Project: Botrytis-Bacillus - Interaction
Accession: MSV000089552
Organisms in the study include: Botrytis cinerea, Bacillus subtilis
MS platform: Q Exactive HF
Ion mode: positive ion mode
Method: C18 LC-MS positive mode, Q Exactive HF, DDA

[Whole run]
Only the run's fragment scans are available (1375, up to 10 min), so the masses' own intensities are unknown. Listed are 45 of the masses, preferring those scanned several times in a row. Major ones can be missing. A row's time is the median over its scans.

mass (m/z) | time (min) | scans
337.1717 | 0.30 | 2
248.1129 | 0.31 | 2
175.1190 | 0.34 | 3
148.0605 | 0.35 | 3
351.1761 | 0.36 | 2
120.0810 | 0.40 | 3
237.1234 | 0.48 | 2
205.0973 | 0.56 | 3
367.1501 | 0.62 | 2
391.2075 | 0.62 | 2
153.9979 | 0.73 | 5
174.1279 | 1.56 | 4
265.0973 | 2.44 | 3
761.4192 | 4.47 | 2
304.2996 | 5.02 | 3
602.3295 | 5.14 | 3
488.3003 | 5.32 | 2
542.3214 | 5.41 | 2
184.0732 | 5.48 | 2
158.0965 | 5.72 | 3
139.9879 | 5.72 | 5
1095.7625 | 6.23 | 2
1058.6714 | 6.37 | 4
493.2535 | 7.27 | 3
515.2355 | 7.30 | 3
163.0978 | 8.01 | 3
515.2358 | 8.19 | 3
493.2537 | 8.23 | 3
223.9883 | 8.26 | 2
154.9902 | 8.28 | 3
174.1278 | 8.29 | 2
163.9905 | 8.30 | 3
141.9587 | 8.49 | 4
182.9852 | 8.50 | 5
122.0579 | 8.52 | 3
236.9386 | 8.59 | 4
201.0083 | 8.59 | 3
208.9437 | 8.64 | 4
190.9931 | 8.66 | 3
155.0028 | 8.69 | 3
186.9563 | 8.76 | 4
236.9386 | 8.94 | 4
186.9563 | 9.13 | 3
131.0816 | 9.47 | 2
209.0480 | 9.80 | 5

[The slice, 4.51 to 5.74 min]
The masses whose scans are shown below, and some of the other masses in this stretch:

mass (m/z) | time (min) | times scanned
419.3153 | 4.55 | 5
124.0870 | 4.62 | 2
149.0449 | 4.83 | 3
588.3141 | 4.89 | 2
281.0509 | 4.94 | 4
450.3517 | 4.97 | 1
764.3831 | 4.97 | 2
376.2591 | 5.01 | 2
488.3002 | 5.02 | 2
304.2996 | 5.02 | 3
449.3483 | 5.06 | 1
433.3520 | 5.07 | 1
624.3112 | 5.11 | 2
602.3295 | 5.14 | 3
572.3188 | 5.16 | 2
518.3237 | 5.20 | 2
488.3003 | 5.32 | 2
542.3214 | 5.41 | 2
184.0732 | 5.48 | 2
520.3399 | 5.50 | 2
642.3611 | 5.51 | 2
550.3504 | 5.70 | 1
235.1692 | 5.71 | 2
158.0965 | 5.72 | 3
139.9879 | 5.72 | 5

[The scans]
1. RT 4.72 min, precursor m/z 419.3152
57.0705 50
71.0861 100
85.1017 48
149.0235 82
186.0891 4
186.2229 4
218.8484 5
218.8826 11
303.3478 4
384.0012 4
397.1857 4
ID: Ion C26H43O4+, likely [M+H]+ of C26H42O4; structure open.
Assigned peaks:
m/z 149.0235 C8H5O3+
m/z 85.1017 C6H13+
m/z 71.0861 C5H11+
m/z 57.0705 C4H9+

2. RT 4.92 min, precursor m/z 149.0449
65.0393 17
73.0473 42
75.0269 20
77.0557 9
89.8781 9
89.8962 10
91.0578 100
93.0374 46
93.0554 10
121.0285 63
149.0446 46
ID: Fragments with one fitting formula: 93.0554 C3H9O3+.

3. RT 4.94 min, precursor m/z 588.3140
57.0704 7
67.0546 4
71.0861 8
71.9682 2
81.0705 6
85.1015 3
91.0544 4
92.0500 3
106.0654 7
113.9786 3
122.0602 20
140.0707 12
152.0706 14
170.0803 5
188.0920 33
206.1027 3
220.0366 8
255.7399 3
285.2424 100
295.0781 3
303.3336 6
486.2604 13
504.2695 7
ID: Best ion formula, uncertain: C25H51NO12P+.
Assigned peaks:
m/z 285.2424 C17H33O3+
m/z 220.0366 C7H11NO5P+
m/z 188.0920 C8H14NO4+
m/z 152.0706 C8H10NO2+
m/z 140.0707 C7H10NO2+
m/z 122.0602 C7H8NO+
m/z 106.0654 C7H8N+
m/z 81.0705 C6H9+
m/z 71.0861 C5H11+
m/z 57.0704 C4H9+

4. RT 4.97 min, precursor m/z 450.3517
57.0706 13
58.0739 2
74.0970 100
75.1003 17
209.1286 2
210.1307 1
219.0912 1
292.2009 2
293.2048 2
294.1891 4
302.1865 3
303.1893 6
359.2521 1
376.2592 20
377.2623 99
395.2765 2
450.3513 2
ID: Fragments with one fitting formula: 74.0970 C4H12N+, 57.0706 C4H9+. Candidate ion formulas, none certain: C26H48N3OS+, score 0.14.

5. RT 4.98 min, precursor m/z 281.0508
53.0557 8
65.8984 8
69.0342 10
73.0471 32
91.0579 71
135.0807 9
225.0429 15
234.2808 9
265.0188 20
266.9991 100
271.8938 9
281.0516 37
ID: Reads as siloxane background ion.

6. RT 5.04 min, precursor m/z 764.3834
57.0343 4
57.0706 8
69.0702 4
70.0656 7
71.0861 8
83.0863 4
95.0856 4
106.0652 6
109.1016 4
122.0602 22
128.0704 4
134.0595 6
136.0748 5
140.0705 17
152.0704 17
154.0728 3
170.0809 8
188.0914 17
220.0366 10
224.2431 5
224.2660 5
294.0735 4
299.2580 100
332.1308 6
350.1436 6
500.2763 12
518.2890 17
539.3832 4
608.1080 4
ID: Fragments with one fitting formula: 140.0705 C7H10NO2+, 122.0602 C7H8NO+, 106.0652 C7H8N+, 71.0861 C5H11+, 70.0656 C4H8N+, 57.0706 C4H9+.

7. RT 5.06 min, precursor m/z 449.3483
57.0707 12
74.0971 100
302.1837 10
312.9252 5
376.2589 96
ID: Fragments with one fitting formula: 74.0971 C4H12N+. Candidate ion formulas, none certain: C25H45N4O3+, score 0.44.

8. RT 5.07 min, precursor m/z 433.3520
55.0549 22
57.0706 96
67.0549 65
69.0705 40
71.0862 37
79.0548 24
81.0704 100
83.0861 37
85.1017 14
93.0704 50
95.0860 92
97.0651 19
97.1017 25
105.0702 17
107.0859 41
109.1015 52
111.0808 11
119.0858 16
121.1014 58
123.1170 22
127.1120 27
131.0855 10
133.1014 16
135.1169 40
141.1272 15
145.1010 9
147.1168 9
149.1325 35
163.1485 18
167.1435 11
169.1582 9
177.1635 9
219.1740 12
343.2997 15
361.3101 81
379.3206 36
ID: Ion C24H49O6+, likely [M+H]+ of C24H48O6; structure open.
Structure candidates for C24H48O6 [M+H]+, most likely first:
CCCCCCCC(O)C(O)CCC(O)C(O)CCCCCCCCCCC(=O)O (in silico): 6%
Tetrasclerol F, CCCCCCCCCC(O)C(O)CCC(O)C(O)CCCCCCCCC(=O)O: 4%
other: 90%
Assigned peaks:
m/z 379.3206 C24H43O3+ (loss of 3 H2O)
m/z 361.3101 C24H41O2+
m/z 343.2997 C24H39O+
m/z 219.1740 C15H23O+
m/z 177.1635 C13H21+
m/z 169.1582 C11H21O+
m/z 167.1435 C11H19O+
m/z 163.1485 C12H19+
m/z 149.1325 C11H17+
m/z 147.1168 C11H15+
m/z 145.1010 C11H13+
m/z 141.1272 C9H17O+
m/z 135.1169 C10H15+
m/z 133.1014 C10H13+
m/z 131.0855 C10H11+
m/z 127.1120 C8H15O+
m/z 123.1170 C9H15+
m/z 121.1014 C9H13+
m/z 119.0858 C9H11+
m/z 111.0808 C7H11O+
m/z 109.1015 C8H13+
m/z 107.0859 C8H11+
m/z 105.0702 C8H9+
m/z 97.1017 C7H13+
m/z 97.0651 C6H9O+
m/z 95.0860 C7H11+
m/z 93.0704 C7H9+
m/z 85.1017 C6H13+
m/z 83.0861 C6H11+
m/z 81.0704 C6H9+
m/z 79.0548 C6H7+
m/z 71.0862 C5H11+
m/z 69.0705 C5H9+
m/z 67.0549 C5H7+
m/z 57.0706 C4H9+
m/z 55.0549 C4H7+

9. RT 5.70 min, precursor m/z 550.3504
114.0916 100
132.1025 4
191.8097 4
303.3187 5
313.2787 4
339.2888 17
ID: [M+H]+ of C27H52NO8P; a weak lead is CCCCCCCCC=CCCCCCCCC(=O)OCC(O)COP(=O)(O)OCCNC(=O)CCC or something close to it. Class: Glycerophospholipids.
Assigned peaks:
m/z 339.2888 C21H39O3+
m/z 132.1025 C6H14NO2+
m/z 114.0916 C6H12NO+

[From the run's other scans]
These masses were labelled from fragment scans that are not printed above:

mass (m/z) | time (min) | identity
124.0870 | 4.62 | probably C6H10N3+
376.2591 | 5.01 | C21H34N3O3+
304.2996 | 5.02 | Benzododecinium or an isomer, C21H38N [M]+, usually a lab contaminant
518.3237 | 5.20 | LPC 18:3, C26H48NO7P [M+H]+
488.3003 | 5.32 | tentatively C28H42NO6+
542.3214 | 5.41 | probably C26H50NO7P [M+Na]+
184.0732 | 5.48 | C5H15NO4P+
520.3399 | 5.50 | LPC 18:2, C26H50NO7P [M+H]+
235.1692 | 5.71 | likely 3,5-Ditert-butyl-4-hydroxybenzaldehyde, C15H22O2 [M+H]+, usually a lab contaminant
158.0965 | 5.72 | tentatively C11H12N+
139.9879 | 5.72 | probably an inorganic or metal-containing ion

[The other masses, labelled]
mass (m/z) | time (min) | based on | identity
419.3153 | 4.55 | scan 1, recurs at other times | probably C26H42O4 [M+H]+ (perhaps background, or a peak's tail)
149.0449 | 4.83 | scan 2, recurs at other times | unknown (perhaps background, or a peak's tail)
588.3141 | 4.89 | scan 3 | tentatively C25H51NO12P+
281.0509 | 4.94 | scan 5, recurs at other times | probably a siloxane background ion (perhaps background, or a peak's tail)
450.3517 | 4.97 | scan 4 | unknown
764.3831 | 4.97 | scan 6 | unknown
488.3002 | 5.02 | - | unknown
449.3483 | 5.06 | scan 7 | unknown
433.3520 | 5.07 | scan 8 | probably C24H48O6 [M+H]+
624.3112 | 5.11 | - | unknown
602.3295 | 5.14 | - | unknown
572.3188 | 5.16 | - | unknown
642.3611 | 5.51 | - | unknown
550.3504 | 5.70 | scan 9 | tentatively CCCCCCCCC=CCCCCCCCC(=O)OCC(O)COP(=O)(O)OCCNC(=O)CCC or an isomer, C27H52NO8P [M+H]+